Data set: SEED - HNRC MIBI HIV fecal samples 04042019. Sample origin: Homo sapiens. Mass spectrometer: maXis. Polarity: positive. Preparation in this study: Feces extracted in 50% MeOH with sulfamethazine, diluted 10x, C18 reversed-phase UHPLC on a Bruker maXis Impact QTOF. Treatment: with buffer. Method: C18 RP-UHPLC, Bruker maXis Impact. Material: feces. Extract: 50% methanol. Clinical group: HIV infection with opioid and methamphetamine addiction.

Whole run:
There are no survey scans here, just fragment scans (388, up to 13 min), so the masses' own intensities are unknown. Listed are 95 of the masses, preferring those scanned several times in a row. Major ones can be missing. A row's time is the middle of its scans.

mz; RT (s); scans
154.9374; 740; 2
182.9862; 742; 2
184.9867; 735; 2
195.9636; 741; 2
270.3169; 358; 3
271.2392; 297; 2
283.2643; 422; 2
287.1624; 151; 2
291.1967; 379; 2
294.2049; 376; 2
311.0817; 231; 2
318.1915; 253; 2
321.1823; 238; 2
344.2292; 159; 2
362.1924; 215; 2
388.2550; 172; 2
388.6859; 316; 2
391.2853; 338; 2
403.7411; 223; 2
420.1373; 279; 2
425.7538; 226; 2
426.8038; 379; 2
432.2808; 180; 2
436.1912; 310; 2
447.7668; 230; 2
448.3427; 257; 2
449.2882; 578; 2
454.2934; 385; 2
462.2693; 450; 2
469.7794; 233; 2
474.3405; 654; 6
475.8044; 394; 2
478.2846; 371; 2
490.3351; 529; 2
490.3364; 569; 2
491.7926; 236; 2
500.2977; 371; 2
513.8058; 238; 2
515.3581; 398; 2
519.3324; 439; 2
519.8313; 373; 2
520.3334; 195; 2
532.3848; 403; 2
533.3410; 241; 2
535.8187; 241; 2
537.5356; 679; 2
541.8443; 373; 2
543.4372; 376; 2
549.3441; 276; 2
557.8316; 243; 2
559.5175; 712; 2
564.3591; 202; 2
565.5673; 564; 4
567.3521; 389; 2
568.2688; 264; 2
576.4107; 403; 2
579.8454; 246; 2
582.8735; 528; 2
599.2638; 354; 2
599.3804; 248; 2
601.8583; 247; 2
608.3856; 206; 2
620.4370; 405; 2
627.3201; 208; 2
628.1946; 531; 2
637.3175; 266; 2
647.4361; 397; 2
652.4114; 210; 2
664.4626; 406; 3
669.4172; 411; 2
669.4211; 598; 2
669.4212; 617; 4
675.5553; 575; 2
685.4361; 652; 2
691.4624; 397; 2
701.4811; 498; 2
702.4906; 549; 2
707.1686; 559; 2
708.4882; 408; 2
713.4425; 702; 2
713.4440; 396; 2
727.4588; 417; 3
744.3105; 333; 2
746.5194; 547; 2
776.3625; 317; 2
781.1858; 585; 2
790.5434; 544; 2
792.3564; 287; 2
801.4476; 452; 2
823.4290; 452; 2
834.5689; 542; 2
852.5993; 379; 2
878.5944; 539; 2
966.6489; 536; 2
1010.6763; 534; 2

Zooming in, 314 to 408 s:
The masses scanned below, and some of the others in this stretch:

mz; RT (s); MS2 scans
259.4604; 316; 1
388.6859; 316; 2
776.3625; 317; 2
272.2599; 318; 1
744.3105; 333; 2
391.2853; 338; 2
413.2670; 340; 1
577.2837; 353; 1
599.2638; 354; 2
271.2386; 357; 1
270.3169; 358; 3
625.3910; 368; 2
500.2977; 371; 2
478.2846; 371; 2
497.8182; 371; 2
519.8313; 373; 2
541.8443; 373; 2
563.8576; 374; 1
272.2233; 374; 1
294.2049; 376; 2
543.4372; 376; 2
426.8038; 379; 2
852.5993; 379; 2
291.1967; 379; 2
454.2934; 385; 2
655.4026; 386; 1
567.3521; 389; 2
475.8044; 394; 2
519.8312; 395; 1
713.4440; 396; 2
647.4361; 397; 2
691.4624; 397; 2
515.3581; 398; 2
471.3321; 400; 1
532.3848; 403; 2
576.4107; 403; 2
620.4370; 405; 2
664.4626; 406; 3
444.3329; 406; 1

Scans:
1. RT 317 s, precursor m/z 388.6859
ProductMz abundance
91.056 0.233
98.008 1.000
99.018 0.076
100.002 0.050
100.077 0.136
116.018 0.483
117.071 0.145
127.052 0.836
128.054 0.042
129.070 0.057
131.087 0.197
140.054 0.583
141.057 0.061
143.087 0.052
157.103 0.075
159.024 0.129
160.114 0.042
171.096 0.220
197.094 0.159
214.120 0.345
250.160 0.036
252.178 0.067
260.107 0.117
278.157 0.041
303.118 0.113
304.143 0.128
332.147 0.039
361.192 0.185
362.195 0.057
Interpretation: By mass alone: 157.103 C12H13+, 143.087 C11H11+, 131.087 C10H11+, 117.071 C9H9+, 99.018 C3H3N2O2+, 91.056 C7H7+. Often a marker: 91.056 (benzyl or tropylium); isomers are possible. No confident formula. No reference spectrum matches.

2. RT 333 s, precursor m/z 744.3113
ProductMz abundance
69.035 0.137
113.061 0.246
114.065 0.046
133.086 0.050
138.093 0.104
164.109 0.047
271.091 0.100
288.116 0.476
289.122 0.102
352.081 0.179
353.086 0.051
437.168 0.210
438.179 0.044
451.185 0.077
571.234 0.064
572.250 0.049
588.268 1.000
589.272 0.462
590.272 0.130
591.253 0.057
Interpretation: By mass alone: 113.061 C6H9O2+. Ranked ion formulas (unconfirmed): C34H50NO17+ 0.24. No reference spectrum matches.

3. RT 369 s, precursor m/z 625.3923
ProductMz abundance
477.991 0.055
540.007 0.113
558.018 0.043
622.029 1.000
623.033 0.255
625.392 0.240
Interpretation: Ion formula probably C32H58NaO10+. Another ion of the same compound would help confirm this. Much of the strong signal is not assigned to this ion.

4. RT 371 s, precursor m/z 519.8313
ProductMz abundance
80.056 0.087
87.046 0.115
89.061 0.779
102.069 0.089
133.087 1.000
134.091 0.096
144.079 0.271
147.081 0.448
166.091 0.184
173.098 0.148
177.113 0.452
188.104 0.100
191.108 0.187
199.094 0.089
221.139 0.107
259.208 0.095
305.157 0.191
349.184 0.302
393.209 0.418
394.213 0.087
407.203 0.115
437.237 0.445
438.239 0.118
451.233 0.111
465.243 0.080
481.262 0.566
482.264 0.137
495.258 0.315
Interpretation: By mass alone: 89.061 C4H9O2+, 87.046 C4H7O2+. Often a marker: 89.061 (polyethylene glycol unit); isomers are possible. No confident formula. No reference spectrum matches.

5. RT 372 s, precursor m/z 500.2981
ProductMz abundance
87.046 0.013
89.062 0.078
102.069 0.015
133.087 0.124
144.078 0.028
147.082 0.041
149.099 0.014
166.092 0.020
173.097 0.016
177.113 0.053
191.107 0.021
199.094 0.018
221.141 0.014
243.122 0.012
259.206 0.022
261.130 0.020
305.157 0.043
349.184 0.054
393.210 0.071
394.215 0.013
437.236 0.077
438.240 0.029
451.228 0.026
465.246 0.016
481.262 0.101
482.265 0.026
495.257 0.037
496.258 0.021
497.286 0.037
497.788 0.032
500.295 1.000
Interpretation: By mass alone: 89.062 C4H9O2+, 87.046 C4H7O2+. Often a marker: 89.062 (polyethylene glycol unit); isomers are possible. No confident formula. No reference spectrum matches.

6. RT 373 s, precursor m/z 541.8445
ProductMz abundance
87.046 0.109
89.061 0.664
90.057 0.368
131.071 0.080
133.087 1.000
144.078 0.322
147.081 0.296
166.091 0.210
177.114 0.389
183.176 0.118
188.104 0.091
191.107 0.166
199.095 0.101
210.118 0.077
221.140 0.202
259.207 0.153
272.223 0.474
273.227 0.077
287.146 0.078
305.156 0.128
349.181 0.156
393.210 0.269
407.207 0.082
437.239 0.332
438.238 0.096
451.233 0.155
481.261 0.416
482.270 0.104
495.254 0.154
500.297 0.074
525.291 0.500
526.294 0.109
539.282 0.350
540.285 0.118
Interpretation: By mass alone: 89.061 C4H9O2+, 87.046 C4H7O2+. Often a marker: 89.061 (polyethylene glycol unit); isomers are possible. No confident formula. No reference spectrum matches.

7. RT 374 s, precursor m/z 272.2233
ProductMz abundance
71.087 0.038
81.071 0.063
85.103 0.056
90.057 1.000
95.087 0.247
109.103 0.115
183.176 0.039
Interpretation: C15H29NO3, [M+H]+, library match (level 2). SMILES CCCCCCCCCCCC(=O)NC(C)C(=O)O The spectrum does not separate it from N-Dodecanoyl-N-methylglycine.
Peak assignments: 81.071 C6H9+ | 85.103 C6H13+ | 90.057 C3H8NO2+ | 95.087 C7H11+ | 109.103 C8H13+ | 183.176 C12H23O+ loss of C3H7NO2

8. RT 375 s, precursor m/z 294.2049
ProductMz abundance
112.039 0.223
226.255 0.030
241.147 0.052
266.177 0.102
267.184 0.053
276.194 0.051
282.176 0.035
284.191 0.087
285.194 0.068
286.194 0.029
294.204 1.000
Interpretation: Comes out with scan 7, and together they fit one molecule, C15H29NO3, as [M+H]+ there and [M+Na]+ here. From this scan alone: [M+Na]+ of C15H29NO3; probably N-Dodecanoyl-N-methylglycine, CCCCCCCCCCCC(=O)N(C)CC(=O)O or a near isomer. Confidence 0.85. Class: Carboxylic acids and derivatives.
Peak assignments: 266.177 C13H25NNaO3+ loss of C2H4 | 276.194 C15H27NNaO2+ loss of H2O | 294.204 precursor

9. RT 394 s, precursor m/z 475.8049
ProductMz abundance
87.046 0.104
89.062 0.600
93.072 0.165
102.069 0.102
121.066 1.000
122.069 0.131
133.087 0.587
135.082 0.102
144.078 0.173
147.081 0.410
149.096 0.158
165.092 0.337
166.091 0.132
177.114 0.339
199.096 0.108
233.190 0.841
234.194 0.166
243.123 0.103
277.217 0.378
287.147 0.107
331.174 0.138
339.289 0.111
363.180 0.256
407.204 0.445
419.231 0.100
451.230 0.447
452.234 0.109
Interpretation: By mass alone: 93.072 C7H9+, 89.062 C4H9O2+, 87.046 C4H7O2+. Often a marker: 89.062 (polyethylene glycol unit); isomers are possible. No confident formula. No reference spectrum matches.

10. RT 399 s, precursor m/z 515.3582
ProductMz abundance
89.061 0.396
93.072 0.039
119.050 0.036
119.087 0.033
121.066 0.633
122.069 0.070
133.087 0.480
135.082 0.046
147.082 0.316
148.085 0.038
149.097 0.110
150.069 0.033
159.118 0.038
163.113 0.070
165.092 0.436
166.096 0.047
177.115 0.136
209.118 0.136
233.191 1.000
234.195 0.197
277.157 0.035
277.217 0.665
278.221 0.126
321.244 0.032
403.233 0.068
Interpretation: [M+H]+ of C28H50O8; best candidate, uncertain: CC(C)(C)CC(C)(C)c1ccc(OCCOCCOCCOCCOCCOCCOCCO)cc1. Confidence 0.65.
Peak assignments: 121.066 C8H9O+ | 135.082 C9H11O+ | 147.082 C10H11O+ | 149.097 C10H13O+ | 163.113 C11H15O+ | 165.092 C10H13O2+ | 209.118 C12H17O3+ | 233.191 C16H25O+ | 277.217 C18H29O2+ | 403.233 C20H35O8+
Possible structures for C28H50O8 [M+H]+ (probability): CC(C)(C)CC(C)(C)c1ccc(OCCOCCOCCOCCOCCOCCOCCO)cc1 0.65 | CCCCCCCCc1ccc(OCCOCCOCCOCCOCCOCCOCCO)cc1 0.03 | not listed 0.32

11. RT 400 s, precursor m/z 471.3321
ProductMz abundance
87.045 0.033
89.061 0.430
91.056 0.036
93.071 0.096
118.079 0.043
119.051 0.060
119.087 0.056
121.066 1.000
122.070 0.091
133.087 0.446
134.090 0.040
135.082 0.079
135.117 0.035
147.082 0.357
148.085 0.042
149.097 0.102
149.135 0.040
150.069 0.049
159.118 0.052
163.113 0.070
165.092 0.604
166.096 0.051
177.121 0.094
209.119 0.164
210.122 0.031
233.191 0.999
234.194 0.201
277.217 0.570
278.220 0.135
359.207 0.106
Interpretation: [M+H]+ of C26H46O7; best candidate, uncertain: CC(C)(C)CC(C)(C)c1ccc(OCCOCCOCCOCCOCCOCCO)cc1. Confidence 0.64. Class: Benzene and substituted derivatives.
Peak assignments: 93.071 C7H9+ | 119.051 C8H7O+ | 119.087 C9H11+ | 121.066 C8H9O+ | 135.082 C9H11O+ | 147.082 C10H11O+ | 149.097 C10H13O+ | 159.118 C12H15+ | 163.113 C11H15O+ | 165.092 C10H13O2+ | 209.119 C12H17O3+ | 233.191 C16H25O+ | 277.217 C18H29O2+ | 359.207 C18H31O7+
Possible structures for C26H46O7 [M+H]+ (probability): CC(C)(C)CC(C)(C)c1ccc(OCCOCCOCCOCCOCCOCCO)cc1 0.64 | not listed 0.36

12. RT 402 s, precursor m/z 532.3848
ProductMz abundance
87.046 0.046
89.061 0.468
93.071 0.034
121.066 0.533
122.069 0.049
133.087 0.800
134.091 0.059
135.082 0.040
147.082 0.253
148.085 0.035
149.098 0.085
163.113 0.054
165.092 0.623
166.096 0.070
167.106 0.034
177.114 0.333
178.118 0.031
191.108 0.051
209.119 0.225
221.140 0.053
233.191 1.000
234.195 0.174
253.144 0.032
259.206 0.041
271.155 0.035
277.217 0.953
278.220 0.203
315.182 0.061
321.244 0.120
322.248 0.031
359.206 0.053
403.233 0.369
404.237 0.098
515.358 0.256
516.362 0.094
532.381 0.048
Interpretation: Elutes with scan 10, and together they fit one molecule, C28H50O8, as [M+H]+ there and [M+NH4]+ here. [M+NH4]+ of C28H50O8, probably CC(C)(C)CC(C)(C)c1ccc(OCCOCCOCCOCCOCCOCCOCCO)cc1. Confidence 0.76.
Peak assignments: 87.046 C4H7O2+ | 121.066 C8H9O+ | 147.082 C10H11O+ | 149.098 C10H13O+ | 163.113 C11H15O+ | 165.092 C10H13O2+ | 191.108 C12H15O2+ | 209.119 C12H17O3+ | 233.191 C16H25O+ from *CCOc1ccc(C(C)(C)CC(C)(C)C)cc1 | 259.206 C18H27O+ | 277.217 C18H29O2+ from *CCOCCOc1ccc(C(C)(C)CC(C)(C)C)cc1 | 315.182 C16H27O6+ | 359.206 C18H31O7+ | 403.233 C20H35O8+ from *c1ccc(OCCOCCOCCOCCOCCOCCOCCO)cc1 | 515.358 C28H51O8+ loss of NH3
Possible structures for C28H50O8 [M+NH4]+ (probability): CC(C)(C)CC(C)(C)c1ccc(OCCOCCOCCOCCOCCOCCOCCO)cc1 0.76 | not listed 0.24

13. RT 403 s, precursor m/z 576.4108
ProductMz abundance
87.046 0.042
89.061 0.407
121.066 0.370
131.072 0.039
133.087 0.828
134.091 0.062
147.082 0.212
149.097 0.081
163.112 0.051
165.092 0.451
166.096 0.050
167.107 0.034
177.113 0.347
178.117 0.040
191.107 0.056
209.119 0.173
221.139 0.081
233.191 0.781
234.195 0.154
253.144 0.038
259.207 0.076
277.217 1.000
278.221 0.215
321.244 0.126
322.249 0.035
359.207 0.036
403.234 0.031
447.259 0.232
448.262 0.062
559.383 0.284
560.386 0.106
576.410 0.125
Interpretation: [M+NH4]+ of C30H54O9; best candidate, uncertain: Anapoe-X-114, CC(C)(C)CC(C)(C)c1ccc(OCCOCCOCCOCCOCCOCCOCCOCCO)cc1. Confidence 0.59.
Peak assignments: 87.046 C4H7O2+ | 89.061 C4H9O2+ | 121.066 C8H9O+ | 147.082 C10H11O+ | 149.097 C10H13O+ | 163.112 C11H15O+ | 165.092 C10H13O2+ | 177.113 C8H17O4+ | 191.107 C12H15O2+ | 209.119 C12H17O3+ | 221.139 C10H21O5+ | 233.191 C16H25O+ | 259.207 C18H27O+ | 277.217 C18H29O2+ | 447.259 C22H39O9+ | 559.383 C30H55O9+ loss of NH3 | 576.410 precursor
Possible structures for C30H54O9 [M+NH4]+ (probability): Anapoe-X-114, CC(C)(C)CC(C)(C)c1ccc(OCCOCCOCCOCCOCCOCCOCCOCCO)cc1 0.59 | not listed 0.41

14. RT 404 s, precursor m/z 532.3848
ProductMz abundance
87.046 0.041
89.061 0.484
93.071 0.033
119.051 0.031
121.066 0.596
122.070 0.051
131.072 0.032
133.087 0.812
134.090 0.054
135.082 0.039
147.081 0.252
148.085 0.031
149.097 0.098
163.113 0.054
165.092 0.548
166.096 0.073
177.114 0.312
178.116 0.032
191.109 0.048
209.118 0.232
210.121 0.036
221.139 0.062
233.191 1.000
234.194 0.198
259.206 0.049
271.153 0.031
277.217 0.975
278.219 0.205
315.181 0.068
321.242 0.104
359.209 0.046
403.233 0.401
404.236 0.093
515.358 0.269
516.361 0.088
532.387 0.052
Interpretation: Elutes with scan 10, and together they fit one molecule, C28H50O8, as [M+H]+ there and [M+NH4]+ here. [M+NH4]+ of C28H50O8, probably CC(C)(C)CC(C)(C)c1ccc(OCCOCCOCCOCCOCCOCCOCCO)cc1. Confidence 0.76.
Peak assignments: 87.046 C4H7O2+ | 121.066 C8H9O+ | 147.081 C10H11O+ | 149.097 C10H13O+ | 163.113 C11H15O+ | 165.092 C10H13O2+ | 191.109 C12H15O2+ | 209.118 C12H17O3+ | 233.191 C16H25O+ from *CCOc1ccc(C(C)(C)CC(C)(C)C)cc1 | 259.206 C18H27O+ | 277.217 C18H29O2+ from *CCOCCOc1ccc(C(C)(C)CC(C)(C)C)cc1 | 315.181 C16H27O6+ | 359.209 C18H31O7+ | 403.233 C20H35O8+ from *c1ccc(OCCOCCOCCOCCOCCOCCOCCO)cc1 | 515.358 C28H51O8+ loss of NH3 | 532.387 precursor
Possible structures for C28H50O8 [M+NH4]+ (probability): CC(C)(C)CC(C)(C)c1ccc(OCCOCCOCCOCCOCCOCCOCCO)cc1 0.76 | not listed 0.24

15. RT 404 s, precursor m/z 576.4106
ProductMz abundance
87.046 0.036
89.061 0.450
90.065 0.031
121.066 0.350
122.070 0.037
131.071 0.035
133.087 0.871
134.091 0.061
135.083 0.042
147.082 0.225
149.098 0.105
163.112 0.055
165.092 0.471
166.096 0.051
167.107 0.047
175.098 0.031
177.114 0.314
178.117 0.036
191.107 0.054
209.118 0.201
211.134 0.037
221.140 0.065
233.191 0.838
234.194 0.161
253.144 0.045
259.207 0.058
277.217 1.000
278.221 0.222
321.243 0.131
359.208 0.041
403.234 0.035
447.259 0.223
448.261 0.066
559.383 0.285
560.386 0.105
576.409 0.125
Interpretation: [M+NH4]+ of C30H54O9; best candidate, uncertain: Anapoe-X-114, CC(C)(C)CC(C)(C)c1ccc(OCCOCCOCCOCCOCCOCCOCCOCCO)cc1. Confidence 0.59.
Peak assignments: 89.061 C4H9O2+ | 121.066 C8H9O+ | 135.083 C9H11O+ | 147.082 C10H11O+ | 149.098 C10H13O+ | 163.112 C11H15O+ | 165.092 C10H13O2+ | 167.107 C10H15O2+ | 177.114 C8H17O4+ | 191.107 C12H15O2+ | 209.118 C12H17O3+ | 221.140 C10H21O5+ | 233.191 C16H25O+ | 253.144 C14H21O4+ | 259.207 C18H27O+ | 277.217 C18H29O2+ | 359.208 C18H31O7+ | 447.259 C22H39O9+ | 576.409 precursor
Possible structures for C30H54O9 [M+NH4]+ (probability): Anapoe-X-114, CC(C)(C)CC(C)(C)c1ccc(OCCOCCOCCOCCOCCOCCOCCOCCO)cc1 0.59 | not listed 0.41

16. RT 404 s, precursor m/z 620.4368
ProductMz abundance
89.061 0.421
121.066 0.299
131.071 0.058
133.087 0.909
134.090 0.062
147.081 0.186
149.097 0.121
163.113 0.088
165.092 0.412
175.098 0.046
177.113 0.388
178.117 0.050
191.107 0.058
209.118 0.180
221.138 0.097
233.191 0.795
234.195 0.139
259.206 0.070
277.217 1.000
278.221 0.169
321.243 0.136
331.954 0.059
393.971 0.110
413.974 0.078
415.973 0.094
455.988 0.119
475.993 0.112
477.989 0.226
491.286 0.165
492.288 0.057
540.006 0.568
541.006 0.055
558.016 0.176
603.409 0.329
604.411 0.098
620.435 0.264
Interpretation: [M+NH4]+ of C32H58O10; a weak lead is CCCCCCCCc1ccc(OCCOCCOCCOCCOCCOCCOCCOCCOCCO)cc1 or something close to it. Confidence 0.52.
Peak assignments: 89.061 C4H9O2+ | 121.066 C8H9O+ | 131.071 C6H11O3+ | 147.081 C10H11O+ | 149.097 C10H13O+ | 163.113 C11H15O+ | 165.092 C10H13O2+ | 175.098 C8H15O4+ | 177.113 C8H17O4+ | 191.107 C12H15O2+ | 209.118 C12H17O3+ | 221.138 C10H21O5+ | 233.191 C16H25O+ | 259.206 C18H27O+ | 277.217 C18H29O2+ | 321.243 C20H33O3+ | 491.286 C24H43O10+ | 620.435 precursor

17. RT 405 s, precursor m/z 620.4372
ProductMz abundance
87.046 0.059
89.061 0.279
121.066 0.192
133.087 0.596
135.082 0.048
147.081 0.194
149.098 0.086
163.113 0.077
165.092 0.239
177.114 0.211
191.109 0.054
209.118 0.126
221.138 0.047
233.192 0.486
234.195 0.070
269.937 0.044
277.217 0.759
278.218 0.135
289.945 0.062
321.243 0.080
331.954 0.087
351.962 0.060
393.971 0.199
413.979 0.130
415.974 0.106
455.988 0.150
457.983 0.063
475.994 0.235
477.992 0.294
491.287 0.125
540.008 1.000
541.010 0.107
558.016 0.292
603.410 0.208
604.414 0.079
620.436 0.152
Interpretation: Ion formula C32H62NO10+; adduct and structure open. Confidence 1.00.
Peak assignments: 89.061 C4H9O2+ | 121.066 C8H9O+ | 135.082 C9H11O+ | 147.081 C10H11O+ | 149.098 C10H13O+ | 163.113 C11H15O+ | 165.092 C10H13O2+ | 177.114 C8H17O4+ | 191.109 C12H15O2+ | 209.118 C12H17O3+ | 221.138 C10H21O5+ | 233.192 C16H25O+ | 277.217 C18H29O2+ | 321.243 C20H33O3+ | 491.287 C24H43O10+ | 603.410 C32H59O10+ loss of NH3 | 620.436 precursor

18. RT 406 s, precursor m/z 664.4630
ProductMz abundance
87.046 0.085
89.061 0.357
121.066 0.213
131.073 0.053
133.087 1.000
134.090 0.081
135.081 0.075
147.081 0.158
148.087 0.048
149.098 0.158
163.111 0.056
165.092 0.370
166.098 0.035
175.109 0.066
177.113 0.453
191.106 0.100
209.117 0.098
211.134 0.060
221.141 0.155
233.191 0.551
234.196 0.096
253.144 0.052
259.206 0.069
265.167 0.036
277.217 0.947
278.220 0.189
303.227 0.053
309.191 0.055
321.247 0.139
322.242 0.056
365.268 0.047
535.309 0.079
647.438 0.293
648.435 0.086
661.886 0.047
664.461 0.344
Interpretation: [M+NH4]+ of C34H62O11; best candidate, uncertain: Oxtoxynol-10, CC(C)(C)CC(C)(C)c1ccc(OCCOCCOCCOCCOCCOCCOCCOCCOCCOCCO)cc1. Confidence 0.57.
Peak assignments: 87.046 C4H7O2+ | 89.061 C4H9O2+ | 121.066 C8H9O+ | 135.081 C9H11O+ | 147.081 C10H11O+ | 149.098 C10H13O+ | 165.092 C10H13O2+ | 177.113 C8H17O4+ | 211.134 C12H19O3+ | 221.141 C10H21O5+ | 233.191 C16H25O+ | 253.144 C14H21O4+ | 259.206 C18H27O+ | 277.217 C18H29O2+ | 309.191 C14H29O7+ | 321.247 C20H33O3+ | 322.242 C19H32NO3+ | 365.268 C22H37O4+ | 647.438 C34H63O11+ loss of NH3 | 648.435 C33H62NO11+ loss of CH4 | 664.461 precursor
Possible structures for C34H62O11 [M+NH4]+ (probability): Oxtoxynol-10, CC(C)(C)CC(C)(C)c1ccc(OCCOCCOCCOCCOCCOCCOCCOCCOCCOCCO)cc1 0.57 | CCCCCCCCc1ccc(OCCOCCOCCOCCOCCOCCOCCOCCOCCOCCO)cc1 0.10 | CCCCCC(C)(C)c1ccc(OCCOCCOCCOCCOCCOCCOCCOCCOCCOCCO)cc1 0.04 | not listed 0.29

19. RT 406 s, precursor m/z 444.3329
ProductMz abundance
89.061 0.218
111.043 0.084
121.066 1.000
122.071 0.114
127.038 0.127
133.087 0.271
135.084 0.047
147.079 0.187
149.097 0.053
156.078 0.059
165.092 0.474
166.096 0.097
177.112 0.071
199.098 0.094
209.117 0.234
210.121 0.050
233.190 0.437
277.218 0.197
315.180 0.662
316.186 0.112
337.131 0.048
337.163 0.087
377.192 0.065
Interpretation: [M+NH4]+ of C24H42O6; best candidate, uncertain: CC(C)(C)CC(C)(C)c1ccc(OCCOCCOCCOCCOCCO)cc1. Confidence 0.67. Class: Benzene and substituted derivatives.
Peak assignments: 121.066 C8H9O+ | 149.097 C10H13O+ | 165.092 C10H13O2+ | 199.098 C10H15O4+ | 209.117 C12H17O3+ | 233.190 C16H25O+ | 315.180 C16H27O6+
Possible structures for C24H42O6 [M+NH4]+ (probability): CC(C)(C)CC(C)(C)c1ccc(OCCOCCOCCOCCOCCO)cc1 0.67 | CCCCCC(C)(C)c1ccc(OCCOCCOCCOCCOCCO)cc1 0.04 | not listed 0.29

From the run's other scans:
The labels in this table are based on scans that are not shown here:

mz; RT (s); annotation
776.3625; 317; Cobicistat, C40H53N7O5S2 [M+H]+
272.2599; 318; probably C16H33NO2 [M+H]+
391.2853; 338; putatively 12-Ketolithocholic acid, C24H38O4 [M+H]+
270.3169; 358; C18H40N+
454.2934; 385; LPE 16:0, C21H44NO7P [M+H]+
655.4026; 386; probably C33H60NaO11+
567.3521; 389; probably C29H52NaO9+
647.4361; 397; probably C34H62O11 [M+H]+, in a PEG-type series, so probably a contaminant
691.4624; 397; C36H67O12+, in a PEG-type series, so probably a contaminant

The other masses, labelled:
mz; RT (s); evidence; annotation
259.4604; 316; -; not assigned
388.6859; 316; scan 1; not assigned
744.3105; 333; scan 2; not assigned
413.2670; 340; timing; probably [M+Na]+ of the molecule that gives 391.2853 (putatively 12-Ketolithocholic acid)
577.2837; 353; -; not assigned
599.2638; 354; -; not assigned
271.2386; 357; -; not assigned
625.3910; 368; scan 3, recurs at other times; tentatively C32H58NaO10+ (the spectrum may be mixed) (perhaps background, or a peak's tail)
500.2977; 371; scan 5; not assigned
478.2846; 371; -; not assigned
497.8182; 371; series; likely an ethoxylated polymer, one of a series 44.026 Da apart in neutral mass
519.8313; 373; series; likely an ethoxylated polymer, one of a series 44.026 Da apart in neutral mass
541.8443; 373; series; likely an ethoxylated polymer, one of a series 44.026 Da apart in neutral mass
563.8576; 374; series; likely an ethoxylated polymer, one of a series 44.026 Da apart in neutral mass
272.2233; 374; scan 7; putatively CCCCCCCCCCCC(=O)NC(C)C(=O)O or an isomer, C15H29NO3 [M+H]+
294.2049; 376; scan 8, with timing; likely N-Dodecanoyl-N-methylglycine or an isomer, C15H29NO3 [M+Na]+, usually a lab contaminant, though it may just be [M+Na]+ of the molecule that gives 272.2233 (putatively CCCCCCCCCCCC(=O)NC(C)C(=O)O or an isomer)
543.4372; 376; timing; probably [2M+H]+ of the molecule that gives 272.2233 (putatively CCCCCCCCCCCC(=O)NC(C)C(=O)O or an isomer)
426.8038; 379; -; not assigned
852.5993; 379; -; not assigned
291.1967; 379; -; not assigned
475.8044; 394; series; likely an ethoxylated polymer, one of a series 44.026 Da apart in neutral mass
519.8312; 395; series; likely an ethoxylated polymer, one of a series 44.026 Da apart in neutral mass
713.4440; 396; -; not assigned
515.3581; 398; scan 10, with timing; probably [M+H]+ of the molecule that gives 532.3848 (C28H50O8), usually a lab contaminant
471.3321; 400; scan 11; tentatively CC(C)(C)CC(C)(C)c1ccc(OCCOCCOCCOCCOCCOCCO)cc1, C26H46O7 [M+H]+, usually a lab contaminant
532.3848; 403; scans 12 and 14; likely CC(C)(C)CC(C)(C)c1ccc(OCCOCCOCCOCCOCCOCCOCCO)cc1, C28H50O8 [M+NH4]+, usually a lab contaminant
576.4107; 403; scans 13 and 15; tentatively Anapoe-X-114, C30H54O9 [M+NH4]+, usually a lab contaminant
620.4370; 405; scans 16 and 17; tentatively CCCCCCCCc1ccc(OCCOCCOCCOCCOCCOCCOCCOCCOCCO)cc1 or an isomer, C32H58O10 [M+NH4]+, usually a lab contaminant
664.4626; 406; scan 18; tentatively Oxtoxynol-10, C34H62O11 [M+NH4]+, usually a lab contaminant
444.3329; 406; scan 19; tentatively CC(C)(C)CC(C)(C)c1ccc(OCCOCCOCCOCCOCCO)cc1, C24H42O6 [M+NH4]+, usually a lab contaminant

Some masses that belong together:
- At 338 s, 2 masses probably come from one molecule, putatively 12-Ketolithocholic acid (C24H38O4): 391.2853 [M+H]+ and 413.2670 [M+Na]+.
- At 374 s, 2 masses probably come from one molecule, putatively CCCCCCCCCCCC(=O)NC(C)C(=O)O or an isomer (C15H29NO3): 272.2233 [M+H]+ and 543.4372 [2M+H]+.
- At 403 s, 2 masses probably come from one molecule, likely CC(C)(C)CC(C)(C)c1ccc(OCCOCCOCCOCCOCCOCCOCCO)cc1 (C28H50O8), usually a lab contaminant: 532.3848 [M+NH4]+ and 515.3581 [M+H]+.